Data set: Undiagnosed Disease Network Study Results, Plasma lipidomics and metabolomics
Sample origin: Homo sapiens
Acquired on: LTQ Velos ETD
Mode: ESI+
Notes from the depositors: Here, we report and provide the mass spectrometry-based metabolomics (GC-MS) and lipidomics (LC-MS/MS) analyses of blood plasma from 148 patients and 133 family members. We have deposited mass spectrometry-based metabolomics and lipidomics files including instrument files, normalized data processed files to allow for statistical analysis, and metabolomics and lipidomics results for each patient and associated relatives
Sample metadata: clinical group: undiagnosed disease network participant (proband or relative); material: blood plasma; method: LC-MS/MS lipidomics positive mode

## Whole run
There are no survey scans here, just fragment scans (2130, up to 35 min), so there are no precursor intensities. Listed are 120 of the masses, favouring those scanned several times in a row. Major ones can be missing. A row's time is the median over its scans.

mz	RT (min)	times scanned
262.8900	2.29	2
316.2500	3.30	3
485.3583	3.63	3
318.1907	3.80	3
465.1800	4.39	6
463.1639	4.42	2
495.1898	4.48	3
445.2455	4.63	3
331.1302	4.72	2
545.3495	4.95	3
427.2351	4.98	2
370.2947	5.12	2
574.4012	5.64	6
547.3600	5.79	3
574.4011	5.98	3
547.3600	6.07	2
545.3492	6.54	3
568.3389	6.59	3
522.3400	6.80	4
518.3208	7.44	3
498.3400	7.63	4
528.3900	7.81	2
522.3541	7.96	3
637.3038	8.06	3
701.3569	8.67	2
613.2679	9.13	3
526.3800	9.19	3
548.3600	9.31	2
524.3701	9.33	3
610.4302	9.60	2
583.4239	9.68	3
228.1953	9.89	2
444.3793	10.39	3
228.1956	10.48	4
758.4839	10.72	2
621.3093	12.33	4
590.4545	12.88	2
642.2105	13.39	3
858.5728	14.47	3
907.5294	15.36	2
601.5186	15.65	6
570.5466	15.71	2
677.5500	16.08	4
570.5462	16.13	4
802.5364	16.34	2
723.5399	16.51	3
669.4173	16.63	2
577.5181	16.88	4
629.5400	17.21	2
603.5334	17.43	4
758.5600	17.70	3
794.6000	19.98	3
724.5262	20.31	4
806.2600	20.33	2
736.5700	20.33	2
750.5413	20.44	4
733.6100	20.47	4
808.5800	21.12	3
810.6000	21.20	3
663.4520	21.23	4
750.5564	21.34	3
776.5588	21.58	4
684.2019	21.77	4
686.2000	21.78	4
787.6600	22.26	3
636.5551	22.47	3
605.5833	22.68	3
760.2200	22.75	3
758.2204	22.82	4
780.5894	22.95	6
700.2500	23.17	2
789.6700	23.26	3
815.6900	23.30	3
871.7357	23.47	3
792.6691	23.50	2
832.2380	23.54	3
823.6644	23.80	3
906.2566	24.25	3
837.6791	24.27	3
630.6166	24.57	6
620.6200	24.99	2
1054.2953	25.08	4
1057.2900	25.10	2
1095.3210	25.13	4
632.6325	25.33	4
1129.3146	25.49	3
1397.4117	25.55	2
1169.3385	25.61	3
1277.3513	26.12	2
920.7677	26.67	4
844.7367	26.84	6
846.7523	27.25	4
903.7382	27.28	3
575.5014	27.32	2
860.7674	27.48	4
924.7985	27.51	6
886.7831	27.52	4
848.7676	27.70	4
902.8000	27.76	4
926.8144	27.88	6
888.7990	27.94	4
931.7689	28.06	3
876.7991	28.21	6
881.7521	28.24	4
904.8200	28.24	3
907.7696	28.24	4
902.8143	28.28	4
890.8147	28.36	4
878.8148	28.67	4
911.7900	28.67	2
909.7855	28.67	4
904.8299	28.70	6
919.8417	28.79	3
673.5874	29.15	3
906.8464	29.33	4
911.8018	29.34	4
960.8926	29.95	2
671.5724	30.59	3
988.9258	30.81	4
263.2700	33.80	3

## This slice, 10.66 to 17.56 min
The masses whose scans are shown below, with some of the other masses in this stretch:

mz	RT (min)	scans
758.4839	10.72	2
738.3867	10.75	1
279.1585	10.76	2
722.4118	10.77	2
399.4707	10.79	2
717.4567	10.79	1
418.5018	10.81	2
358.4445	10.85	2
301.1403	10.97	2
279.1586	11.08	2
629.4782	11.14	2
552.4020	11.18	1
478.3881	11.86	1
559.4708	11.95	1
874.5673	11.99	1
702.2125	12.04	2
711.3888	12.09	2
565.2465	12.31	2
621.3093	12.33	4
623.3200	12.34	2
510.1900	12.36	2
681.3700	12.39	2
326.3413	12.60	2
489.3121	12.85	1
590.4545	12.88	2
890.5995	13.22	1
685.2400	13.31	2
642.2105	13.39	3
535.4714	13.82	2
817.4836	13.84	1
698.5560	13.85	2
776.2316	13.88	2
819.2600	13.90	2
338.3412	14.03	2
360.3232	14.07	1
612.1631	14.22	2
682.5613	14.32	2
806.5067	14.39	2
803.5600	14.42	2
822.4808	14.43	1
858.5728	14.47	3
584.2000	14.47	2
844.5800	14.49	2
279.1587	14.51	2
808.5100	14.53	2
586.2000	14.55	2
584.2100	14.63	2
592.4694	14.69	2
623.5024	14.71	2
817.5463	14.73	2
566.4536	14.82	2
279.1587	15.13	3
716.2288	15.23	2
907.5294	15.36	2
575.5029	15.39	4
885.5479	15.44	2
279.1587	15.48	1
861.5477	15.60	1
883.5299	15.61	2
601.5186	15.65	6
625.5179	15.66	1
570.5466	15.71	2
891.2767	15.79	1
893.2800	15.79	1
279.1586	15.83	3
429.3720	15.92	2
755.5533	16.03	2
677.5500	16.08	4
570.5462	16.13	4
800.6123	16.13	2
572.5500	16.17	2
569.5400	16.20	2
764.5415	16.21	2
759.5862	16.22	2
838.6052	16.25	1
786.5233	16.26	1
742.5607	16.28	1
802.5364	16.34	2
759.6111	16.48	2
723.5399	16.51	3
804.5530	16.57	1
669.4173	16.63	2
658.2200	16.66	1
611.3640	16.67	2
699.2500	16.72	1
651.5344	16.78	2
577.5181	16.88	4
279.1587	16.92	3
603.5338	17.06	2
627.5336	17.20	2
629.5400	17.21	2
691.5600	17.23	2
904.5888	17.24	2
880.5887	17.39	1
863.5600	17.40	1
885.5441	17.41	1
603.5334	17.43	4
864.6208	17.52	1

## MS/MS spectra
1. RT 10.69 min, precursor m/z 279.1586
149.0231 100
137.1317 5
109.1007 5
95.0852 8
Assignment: [M+H]+ of C16H22O4; a weak lead is Dibutyl phthalate, CCCCOC(=O)c1ccccc1C(=O)OCCCC or something close to it. (p = 0.52). Class: Benzene and substituted derivatives.
Peak assignments: 95.0852 C7H11+ (loss of C9H12O4); 109.1007 C8H13+ (loss of C8H10O4); 137.1317 C10H17+ (loss of C6H6O4); 149.0231 C8H5O3+ (loss of C8H18O)

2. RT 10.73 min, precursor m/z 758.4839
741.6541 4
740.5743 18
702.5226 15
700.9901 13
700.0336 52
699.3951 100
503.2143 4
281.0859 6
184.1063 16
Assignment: Best ion formula, uncertain: C44H64N5O6+. This ion alone may not settle the call.

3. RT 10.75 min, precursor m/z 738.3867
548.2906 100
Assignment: Tentatively Antioxidant TH-1790, Cc1cc(C(C)(C)C)c(O)c(C)c1Cn1c(=O)n(Cc2c(C)cc(C(C)(C)C)c(O)c2C)c(=O)n(Cc2c(C)cc(C(C)(C)C)c(O)c2C)c1=O (C42H57N3O6, [M+K]+). This ion alone may not settle the call. (p = 0.67)

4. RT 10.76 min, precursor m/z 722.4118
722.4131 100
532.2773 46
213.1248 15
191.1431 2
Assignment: Comes out with scan 3, and together they fit one molecule, C42H57N3O6, as [M+K]+ there and [M+Na]+ here. Tentatively Antioxidant TH-1790, Cc1cc(C(C)(C)C)c(O)c(C)c1Cn1c(=O)n(Cc2c(C)cc(C(C)(C)C)c(O)c2C)c(=O)n(Cc2c(C)cc(C(C)(C)C)c(O)c2C)c1=O (C42H57N3O6, [M+Na]+). (p = 0.57).
Peak assignments: 191.1431 C13H19O+; 213.1248 C13H18NaO+; 532.2773 C29H39N3NaO5+ (loss of C13H18O); 722.4131 C42H57N3NaO6+ (precursor)
Possible structures for C42H57N3O6 [M+Na]+ (probability): Antioxidant TH-1790, Cc1cc(C(C)(C)C)c(O)c(C)c1Cn1c(=O)n(Cc2c(C)cc(C(C)(C)C)c(O)c2C)c(=O)n(Cc2c(C)cc(C(C)(C)C)c(O)c2C)c1=O, p=0.57; CCc1cc(Cn2c(=O)n(Cc3cc(CC)c(O)c(C(C)(C)C)c3)c(=O)n(Cc3cc(CC)c(O)c(C(C)(C)C)c3)c2=O)cc(C(C)(C)C)c1O, p=0.04; CC(C)c1cc(Cn2c(=O)n(Cc3cc(C(C)C)c(O)c(C(C)C)c3)c(=O)n(Cc3cc(C(C)C)c(O)c(C(C)C)c3)c2=O)cc(C(C)C)c1O, p=0.04; other, p=0.35

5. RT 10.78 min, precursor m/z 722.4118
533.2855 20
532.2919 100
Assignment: Appears at about the same time as scan 3, and the two masses fit one molecule, C42H57N3O6, as [M+K]+ there and [M+Na]+ here. Tentatively Antioxidant TH-1790, Cc1cc(C(C)(C)C)c(O)c(C)c1Cn1c(=O)n(Cc2c(C)cc(C(C)(C)C)c(O)c2C)c(=O)n(Cc2c(C)cc(C(C)(C)C)c(O)c2C)c1=O (C42H57N3O6, [M+Na]+). A better scan would help confirm this. (p = 0.53).
Peak assignments: 532.2919 C33H39N3NaO2+ (loss of C9H18O4)
Possible structures for C42H57N3O6 [M+Na]+ (probability): Antioxidant TH-1790, Cc1cc(C(C)(C)C)c(O)c(C)c1Cn1c(=O)n(Cc2c(C)cc(C(C)(C)C)c(O)c2C)c(=O)n(Cc2c(C)cc(C(C)(C)C)c(O)c2C)c1=O, p=0.53; CCc1cc(Cn2c(=O)n(Cc3cc(CC)c(O)c(C(C)(C)C)c3)c(=O)n(Cc3cc(CC)c(O)c(C(C)(C)C)c3)c2=O)cc(C(C)(C)C)c1O, p=0.03; CC(C)c1cc(Cn2c(=O)n(Cc3cc(C(C)C)c(O)c(C(C)C)c3)c(=O)n(Cc3cc(C(C)C)c(O)c(C(C)C)c3)c2=O)cc(C(C)C)c1O, p=0.03; other, p=0.41

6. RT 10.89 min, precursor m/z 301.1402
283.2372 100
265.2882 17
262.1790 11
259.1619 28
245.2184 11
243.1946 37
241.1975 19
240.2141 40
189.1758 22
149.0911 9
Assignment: Best ion formula, uncertain: C16H22NaO4+. A better scan would help confirm this. Much of the strong signal is not assigned to this ion.

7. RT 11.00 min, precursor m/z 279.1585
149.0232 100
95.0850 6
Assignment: [M+H]+ of C16H22O4; a weak lead is Dibutyl phthalate, CCCCOC(=O)c1ccccc1C(=O)OCCCC or something close to it. (p = 0.52). Class: Benzene and substituted derivatives.
Peak assignments: 95.0850 C7H11+ (loss of C9H12O4); 149.0232 C8H5O3+ (loss of C8H18O)

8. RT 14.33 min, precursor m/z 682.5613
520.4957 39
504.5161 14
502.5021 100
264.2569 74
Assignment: Composition C40H76NO7+; not identified further. A better scan would help confirm this.

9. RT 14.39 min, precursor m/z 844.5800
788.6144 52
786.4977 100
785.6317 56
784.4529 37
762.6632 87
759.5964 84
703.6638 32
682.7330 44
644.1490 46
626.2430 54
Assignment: Best ion formula, uncertain: C49H83NO8P+. A better scan would help confirm this. Much of the strong signal is not assigned to this ion.

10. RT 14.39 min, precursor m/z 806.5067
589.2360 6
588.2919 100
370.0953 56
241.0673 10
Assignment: Best ion formula, uncertain: C48H69N3NaO6+. A better scan would help confirm this.

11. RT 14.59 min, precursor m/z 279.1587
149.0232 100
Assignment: Ion C16H23O4+, likely [M+H]+ of C16H22O4; structure open. (p = 0.77). Class: Benzene and substituted derivatives.
Peak assignments: 149.0232 C8H5O3+ (loss of C8H18O)
Possible structures for C16H22O4 [M+H]+ (probability): Dibutyl phthalate, CCCCOC(=O)c1ccccc1C(=O)OCCCC, p=0.27; Diisobutyl phthalate, CC(C)COC(=O)c1ccccc1C(=O)OCC(C)C, p=0.07; Octyl hydrogen phthalate, CCCCCCCCOC(=O)c1ccccc1C(=O)O, p=0.06; other, p=0.60

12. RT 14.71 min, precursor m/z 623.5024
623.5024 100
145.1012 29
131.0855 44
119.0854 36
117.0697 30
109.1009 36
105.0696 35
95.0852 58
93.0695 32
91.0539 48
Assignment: Composition C41H67O4+; not identified further. (p = 0.98).
Peak assignments: 91.0539 C7H7+; 93.0695 C7H9+; 95.0852 C7H11+; 105.0696 C8H9+; 109.1009 C8H13+; 117.0697 C9H9+; 119.0854 C9H11+; 131.0855 C10H11+; 145.1012 C11H13+; 623.5024 C41H67O4+ (precursor)

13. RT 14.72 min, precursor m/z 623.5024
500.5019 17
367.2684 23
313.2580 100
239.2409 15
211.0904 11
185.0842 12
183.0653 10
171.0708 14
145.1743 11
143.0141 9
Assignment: Composition C41H67O4+; not identified further. A better scan would help confirm this. Much of the strong signal is not assigned to this ion.

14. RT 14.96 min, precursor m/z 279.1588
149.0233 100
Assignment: Ion C16H23O4+, likely [M+H]+ of C16H22O4; structure open. (p = 0.77).
Peak assignments: 149.0233 C8H5O3+ (loss of C8H18O)
Possible structures for C16H22O4 [M+H]+ (probability): Diisobutyl phthalate, CC(C)COC(=O)c1ccccc1C(=O)OCC(C)C, p=0.29; Dibutyl phthalate, CCCCOC(=O)c1ccccc1C(=O)OCCCC, p=0.08; Octyl hydrogen phthalate, CCCCCCCCOC(=O)c1ccccc1C(=O)O, p=0.06; other, p=0.57

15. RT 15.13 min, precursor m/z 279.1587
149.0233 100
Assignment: Ion C16H23O4+, likely [M+H]+ of C16H22O4; structure open. (p = 0.77).
Peak assignments: 149.0233 C8H5O3+ (loss of C8H18O)
Possible structures for C16H22O4 [M+H]+ (probability): Dibutyl phthalate, CCCCOC(=O)c1ccccc1C(=O)OCCCC, p=0.27; Diisobutyl phthalate, CC(C)COC(=O)c1ccccc1C(=O)OCC(C)C, p=0.07; Octyl hydrogen phthalate, CCCCCCCCOC(=O)c1ccccc1C(=O)O, p=0.06; other, p=0.60

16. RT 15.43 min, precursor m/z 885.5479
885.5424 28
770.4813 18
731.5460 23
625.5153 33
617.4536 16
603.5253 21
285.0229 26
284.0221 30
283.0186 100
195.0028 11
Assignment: Best ion formula, uncertain: C47H82O13P+.

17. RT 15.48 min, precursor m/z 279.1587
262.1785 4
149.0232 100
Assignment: Ion C16H23O4+, likely [M+H]+ of C16H22O4; structure open. (p = 0.77). Class: Benzene and substituted derivatives.
Peak assignments: 149.0232 C8H5O3+ (loss of C8H18O)
Possible structures for C16H22O4 [M+H]+ (probability): Dibutyl phthalate, CCCCOC(=O)c1ccccc1C(=O)OCCCC, p=0.27; Diisobutyl phthalate, CC(C)COC(=O)c1ccccc1C(=O)OCC(C)C, p=0.07; Octyl hydrogen phthalate, CCCCCCCCOC(=O)c1ccccc1C(=O)O, p=0.06; other, p=0.60

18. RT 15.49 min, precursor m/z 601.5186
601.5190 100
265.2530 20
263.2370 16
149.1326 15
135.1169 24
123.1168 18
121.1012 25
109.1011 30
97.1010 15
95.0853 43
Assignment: Ion C39H69O4+, likely [M+H-H2O]+ of C39H70O5; structure open. (p = 0.84).
Peak assignments: 95.0853 C7H11+; 97.1010 C7H13+; 109.1011 C8H13+; 121.1012 C9H13+; 123.1168 C9H15+; 135.1169 C10H15+; 149.1326 C11H17+; 263.2370 C18H31O+; 265.2530 C18H33O+; 601.5190 C39H69O4+ (precursor)

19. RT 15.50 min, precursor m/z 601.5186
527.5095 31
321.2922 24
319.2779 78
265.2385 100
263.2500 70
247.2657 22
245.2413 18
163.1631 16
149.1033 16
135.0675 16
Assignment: Best ion formula, uncertain: C39H69O4+. A better scan would help confirm this. Much of the strong signal is not assigned to this ion.

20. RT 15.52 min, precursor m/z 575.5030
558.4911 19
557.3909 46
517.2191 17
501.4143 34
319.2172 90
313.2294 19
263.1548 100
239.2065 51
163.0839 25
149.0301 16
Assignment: Composition C37H67O4+; not identified further. A better scan would help confirm this. Much of the strong signal is not assigned to this ion.

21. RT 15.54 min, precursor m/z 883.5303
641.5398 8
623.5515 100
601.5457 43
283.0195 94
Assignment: Likely the lipid PI 38:6 (C47H79O13P, [M+H]+). A better scan would help confirm this. (p = 0.78).
Peak assignments: 623.5515 C39H76O3P+

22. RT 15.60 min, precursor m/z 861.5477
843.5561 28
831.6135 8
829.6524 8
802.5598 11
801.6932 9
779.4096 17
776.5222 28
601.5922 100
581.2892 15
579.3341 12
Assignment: Likely the lipid PI 36:3 (C45H81O13P, [M+H]+). A better scan would help confirm this. (p = 0.71).
Peak assignments: 601.5922 C41H77O2+; 776.5222 C41H77O11P+•

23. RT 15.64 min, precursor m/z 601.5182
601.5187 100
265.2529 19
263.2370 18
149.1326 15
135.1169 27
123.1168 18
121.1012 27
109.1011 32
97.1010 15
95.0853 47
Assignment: Ion C39H69O4+, likely [M+H-H2O]+ of C39H70O5; structure open. (p = 0.84).
Peak assignments: 95.0853 C7H11+; 97.1010 C7H13+; 109.1011 C8H13+; 121.1012 C9H13+; 123.1168 C9H15+; 135.1169 C10H15+; 149.1326 C11H17+; 263.2370 C18H31O+; 265.2529 C18H33O+; 601.5187 C39H69O4+ (precursor)

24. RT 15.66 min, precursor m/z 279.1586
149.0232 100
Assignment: Ion C16H23O4+, likely [M+H]+ of C16H22O4; structure open. (p = 0.77). Class: Benzene and substituted derivatives.
Peak assignments: 149.0232 C8H5O3+ (loss of C8H18O)
Possible structures for C16H22O4 [M+H]+ (probability): Dibutyl phthalate, CCCCOC(=O)c1ccccc1C(=O)OCCCC, p=0.27; Diisobutyl phthalate, CC(C)COC(=O)c1ccccc1C(=O)OCC(C)C, p=0.07; Octyl hydrogen phthalate, CCCCCCCCOC(=O)c1ccccc1C(=O)O, p=0.06; other, p=0.60

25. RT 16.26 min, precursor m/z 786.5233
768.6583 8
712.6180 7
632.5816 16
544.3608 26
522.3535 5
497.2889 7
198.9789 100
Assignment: A weak lead: PS 34:0, C40H78NO10P, [M+Na]+. (p = 0.50).
Peak assignments: 198.9789 C7H4O5P+; 497.2889 C23H46O9P+; 544.3608 C25H55NO9P+; 632.5816 C37H78NO6+ (loss of C3NaO4P)

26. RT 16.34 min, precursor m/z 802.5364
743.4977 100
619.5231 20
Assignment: Best ion formula, uncertain: C44H78NNaO8P+. (p = 0.90) Class: Glycerophospholipids. A better scan would help confirm this.

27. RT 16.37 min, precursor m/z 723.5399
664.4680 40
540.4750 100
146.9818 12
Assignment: A weak lead: SM 34:2;O2, C39H77N2O6P, [M+Na]+. (p = 0.55).
Peak assignments: 146.9818 C2H5NaO4P+; 664.4680 C36H68NNaO6P+ (loss of C3H9N)

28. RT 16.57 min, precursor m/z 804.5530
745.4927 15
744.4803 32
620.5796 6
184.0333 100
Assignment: Best ion formula, uncertain: C46H79NO8P+. A better scan would help confirm this.

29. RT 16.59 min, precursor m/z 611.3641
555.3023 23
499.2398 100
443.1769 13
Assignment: Best ion formula, uncertain: C40H52O3P+. (p = 0.66). Class: Benzene and substituted derivatives.
Peak assignments: 443.1769 C28H28O3P+ (loss of C12H24); 499.2398 C32H36O3P+ (loss of C8H16); 555.3023 C36H44O3P+ (loss of C4H8)
Possible structures for C40H51O3P [M+H]+ (probability): CC(C)(C)c1ccc(OP(Oc2ccc(-c3ccccc3)cc2)Oc2ccc(C(C)(C)C)cc2C(C)(C)C)c(C(C)(C)C)c1 (in silico), p=0.10; other, p=0.90

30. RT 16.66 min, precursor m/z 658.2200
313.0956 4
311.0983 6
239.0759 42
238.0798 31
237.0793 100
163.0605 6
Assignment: Ranked ion formulas (unconfirmed): C29H37N3NaO13+ 0.12. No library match.

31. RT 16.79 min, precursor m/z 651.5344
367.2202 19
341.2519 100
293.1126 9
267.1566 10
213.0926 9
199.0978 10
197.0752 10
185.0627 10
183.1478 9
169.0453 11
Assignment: Composition C43H71O4+; not identified further. A better scan would help confirm this. Much of the strong signal is not assigned to this ion.

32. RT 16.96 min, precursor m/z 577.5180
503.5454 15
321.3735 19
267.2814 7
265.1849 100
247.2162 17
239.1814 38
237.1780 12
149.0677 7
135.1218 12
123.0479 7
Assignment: Composition C37H69O4+; not identified further. A better scan would help confirm this.

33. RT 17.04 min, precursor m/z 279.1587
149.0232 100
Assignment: Ion C16H23O4+, likely [M+H]+ of C16H22O4; structure open. (p = 0.70).
Peak assignments: 149.0232 C8H5O3+ (loss of C8H18O)
Possible structures for C16H22O4 [M+H]+ (probability): Dibutyl phthalate, CCCCOC(=O)c1ccccc1C(=O)OCCCC, p=0.29; Diisobutyl phthalate, CC(C)COC(=O)c1ccccc1C(=O)OCC(C)C, p=0.08; Octyl hydrogen phthalate, CCCCCCCCOC(=O)c1ccccc1C(=O)O, p=0.06; other, p=0.57

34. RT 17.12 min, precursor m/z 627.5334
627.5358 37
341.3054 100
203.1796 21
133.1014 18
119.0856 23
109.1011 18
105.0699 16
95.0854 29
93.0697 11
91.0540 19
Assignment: Best ion formula, uncertain: C41H71O4+.
Peak assignments: 91.0540 C7H7+; 93.0697 C7H9+; 95.0854 C7H11+; 105.0699 C8H9+; 109.1011 C8H13+; 119.0856 C9H11+; 133.1014 C10H13+; 203.1796 C15H23+; 341.3054 C21H41O3+; 627.5358 C41H71O4+ (precursor)

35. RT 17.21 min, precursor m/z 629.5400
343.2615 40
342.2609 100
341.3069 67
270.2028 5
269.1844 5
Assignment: Best ion formula, uncertain: C41H71O4+. What was isolated is the M+2 isotope of that ion.

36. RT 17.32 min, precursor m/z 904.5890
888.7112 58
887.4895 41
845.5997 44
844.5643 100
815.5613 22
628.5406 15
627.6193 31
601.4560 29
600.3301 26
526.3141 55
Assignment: Best ion formula, uncertain: C47H87NO13P+.

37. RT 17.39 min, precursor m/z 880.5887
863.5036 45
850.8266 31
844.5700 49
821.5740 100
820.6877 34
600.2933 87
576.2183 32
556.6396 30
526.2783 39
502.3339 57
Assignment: Best ion formula, uncertain: C45H87NO13P+. A better scan would help confirm this.

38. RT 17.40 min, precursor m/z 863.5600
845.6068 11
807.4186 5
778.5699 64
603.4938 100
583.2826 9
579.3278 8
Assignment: Best ion formula, uncertain: C45H84O13P+. A better scan would help confirm this.

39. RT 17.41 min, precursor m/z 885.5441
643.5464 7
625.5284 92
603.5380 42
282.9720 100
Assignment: Best ion formula, uncertain: C45H83NaO13P+. A better scan would help confirm this. (p = 0.70).
Peak assignments: 625.5284 C36H75NaO4P+

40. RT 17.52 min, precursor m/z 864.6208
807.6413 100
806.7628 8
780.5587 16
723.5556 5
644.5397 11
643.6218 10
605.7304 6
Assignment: Best ion formula, uncertain: C46H90NO11S+. A better scan would help confirm this. (p = 0.73).
Peak assignments: 723.5556 C43H79O6S+; 780.5587 C45H80O8S+•

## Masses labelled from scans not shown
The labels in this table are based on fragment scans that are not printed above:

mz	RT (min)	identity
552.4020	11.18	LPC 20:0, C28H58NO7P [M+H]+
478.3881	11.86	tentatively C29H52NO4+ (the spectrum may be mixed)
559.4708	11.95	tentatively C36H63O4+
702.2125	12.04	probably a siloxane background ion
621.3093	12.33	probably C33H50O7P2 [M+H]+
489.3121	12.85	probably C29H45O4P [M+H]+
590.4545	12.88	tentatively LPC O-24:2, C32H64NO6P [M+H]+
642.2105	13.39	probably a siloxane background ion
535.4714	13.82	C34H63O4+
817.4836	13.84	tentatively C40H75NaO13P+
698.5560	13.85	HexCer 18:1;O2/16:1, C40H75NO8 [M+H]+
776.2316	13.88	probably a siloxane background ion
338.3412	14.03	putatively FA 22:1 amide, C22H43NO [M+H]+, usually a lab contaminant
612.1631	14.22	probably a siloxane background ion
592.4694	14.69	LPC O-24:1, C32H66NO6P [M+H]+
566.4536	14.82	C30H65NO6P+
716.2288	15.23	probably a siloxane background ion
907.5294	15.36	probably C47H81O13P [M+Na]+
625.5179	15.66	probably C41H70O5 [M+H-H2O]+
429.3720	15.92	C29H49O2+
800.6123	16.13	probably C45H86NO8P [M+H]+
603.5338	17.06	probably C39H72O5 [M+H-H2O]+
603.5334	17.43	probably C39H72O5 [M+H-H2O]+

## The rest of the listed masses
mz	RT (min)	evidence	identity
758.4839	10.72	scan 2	tentatively C44H64N5O6+
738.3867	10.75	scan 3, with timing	probably [M+K]+ of the molecule that gives 722.4118 (tentatively Antioxidant TH-1790), usually a lab contaminant
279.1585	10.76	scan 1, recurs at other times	tentatively Dibutyl phthalate or an isomer, C16H22O4 [M+H]+, usually a lab contaminant (perhaps background, or a peak's tail)
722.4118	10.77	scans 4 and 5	tentatively Antioxidant TH-1790, C42H57N3O6 [M+Na]+, usually a lab contaminant
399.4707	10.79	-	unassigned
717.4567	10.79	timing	probably [M+NH4]+ of the molecule that gives 722.4118 (tentatively Antioxidant TH-1790), usually a lab contaminant
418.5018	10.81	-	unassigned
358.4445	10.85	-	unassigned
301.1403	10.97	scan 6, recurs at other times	tentatively C16H22NaO4+ (the spectrum may be mixed) (perhaps background, or a peak's tail)
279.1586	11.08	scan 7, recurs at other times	tentatively Dibutyl phthalate or an isomer, C16H22O4 [M+H]+, usually a lab contaminant (perhaps background, or a peak's tail)
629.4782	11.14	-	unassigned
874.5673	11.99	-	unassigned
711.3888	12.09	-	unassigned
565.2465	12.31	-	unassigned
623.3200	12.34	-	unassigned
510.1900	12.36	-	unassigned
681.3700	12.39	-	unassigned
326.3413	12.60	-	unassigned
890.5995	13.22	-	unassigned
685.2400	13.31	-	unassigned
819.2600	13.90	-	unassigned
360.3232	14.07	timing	probably [M+Na]+ of the molecule that gives 338.3412 (putatively FA 22:1 amide), usually a lab contaminant
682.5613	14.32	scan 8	probably C40H76NO7+
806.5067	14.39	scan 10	tentatively C48H69N3NaO6+
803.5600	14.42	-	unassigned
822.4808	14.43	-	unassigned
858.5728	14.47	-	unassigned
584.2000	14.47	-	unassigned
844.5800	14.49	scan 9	tentatively C49H83NO8P+ (the spectrum may be mixed)
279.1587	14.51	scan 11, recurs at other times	probably C16H22O4 [M+H]+ (perhaps background, or a peak's tail)
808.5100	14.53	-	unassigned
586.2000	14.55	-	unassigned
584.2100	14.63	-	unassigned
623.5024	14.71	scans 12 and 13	C41H67O4+
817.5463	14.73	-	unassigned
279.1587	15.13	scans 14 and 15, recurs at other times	probably C16H22O4 [M+H]+ (perhaps background, or a peak's tail)
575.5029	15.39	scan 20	probably C37H67O4+ (the spectrum may be mixed)
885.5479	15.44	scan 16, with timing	probably [M+H]+ of the molecule that gives 907.5294 (C47H81O13P)
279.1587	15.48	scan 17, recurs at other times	probably C16H22O4 [M+H]+ (perhaps background, or a peak's tail)
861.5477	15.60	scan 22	likely PI 36:3, C45H81O13P [M+H]+
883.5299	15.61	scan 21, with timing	likely PI 38:6, C47H79O13P [M+H]+, though it may just be [M+Na]+ of the molecule that gives 861.5477 (likely PI 36:3)
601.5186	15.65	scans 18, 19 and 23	probably C39H70O5 [M+H-H2O]+
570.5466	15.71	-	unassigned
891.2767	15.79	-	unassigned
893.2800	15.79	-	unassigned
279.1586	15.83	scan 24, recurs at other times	probably C16H22O4 [M+H]+ (perhaps background, or a peak's tail)
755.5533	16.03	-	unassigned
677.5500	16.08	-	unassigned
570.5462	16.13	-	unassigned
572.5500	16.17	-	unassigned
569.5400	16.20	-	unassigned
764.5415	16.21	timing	probably [M+H]+ of the molecule that gives 786.5233 (tentatively PS 34:0)
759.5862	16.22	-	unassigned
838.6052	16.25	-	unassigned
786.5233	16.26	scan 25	tentatively PS 34:0, C40H78NO10P [M+Na]+
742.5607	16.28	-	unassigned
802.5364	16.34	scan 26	tentatively C44H78NNaO8P+
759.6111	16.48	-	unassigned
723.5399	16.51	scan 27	tentatively SM 34:2;O2, C39H77N2O6P [M+Na]+
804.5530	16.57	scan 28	tentatively C46H79NO8P+
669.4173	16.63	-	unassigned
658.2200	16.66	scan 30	unassigned
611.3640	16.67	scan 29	tentatively C40H52O3P+
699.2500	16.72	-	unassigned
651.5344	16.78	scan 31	probably C43H71O4+ (the spectrum may be mixed)
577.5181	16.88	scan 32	probably C37H69O4+
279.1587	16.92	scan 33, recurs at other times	probably C16H22O4 [M+H]+ (perhaps background, or a peak's tail)
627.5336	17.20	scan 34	tentatively C41H71O4+
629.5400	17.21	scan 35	perhaps an isotope peak of C41H71O4+
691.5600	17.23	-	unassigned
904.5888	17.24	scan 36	tentatively C47H87NO13P+
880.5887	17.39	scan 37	tentatively C45H87NO13P+
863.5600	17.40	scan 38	tentatively C45H84O13P+
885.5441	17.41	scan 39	tentatively C45H83NaO13P+
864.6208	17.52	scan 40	tentatively C46H90NO11S+

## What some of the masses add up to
- At 10.77 min, 3 masses probably come from one molecule, tentatively Antioxidant TH-1790 (C42H57N3O6), usually a lab contaminant: 722.4118 [M+Na]+, 717.4567 [M+NH4]+ and 738.3867 [M+K]+.
- At 14.03 min, 2 masses probably come from one molecule, putatively FA 22:1 amide (C22H43NO), usually a lab contaminant: 338.3412 [M+H]+ and 360.3232 [M+Na]+.
- At 15.36 min, 2 masses probably come from one molecule, C47H81O13P: 907.5294 [M+Na]+ and 885.5479 [M+H]+.
- At 16.26 min, 2 masses probably come from one molecule, tentatively PS 34:0 (C40H78NO10P): 786.5233 [M+Na]+ and 764.5415 [M+H]+.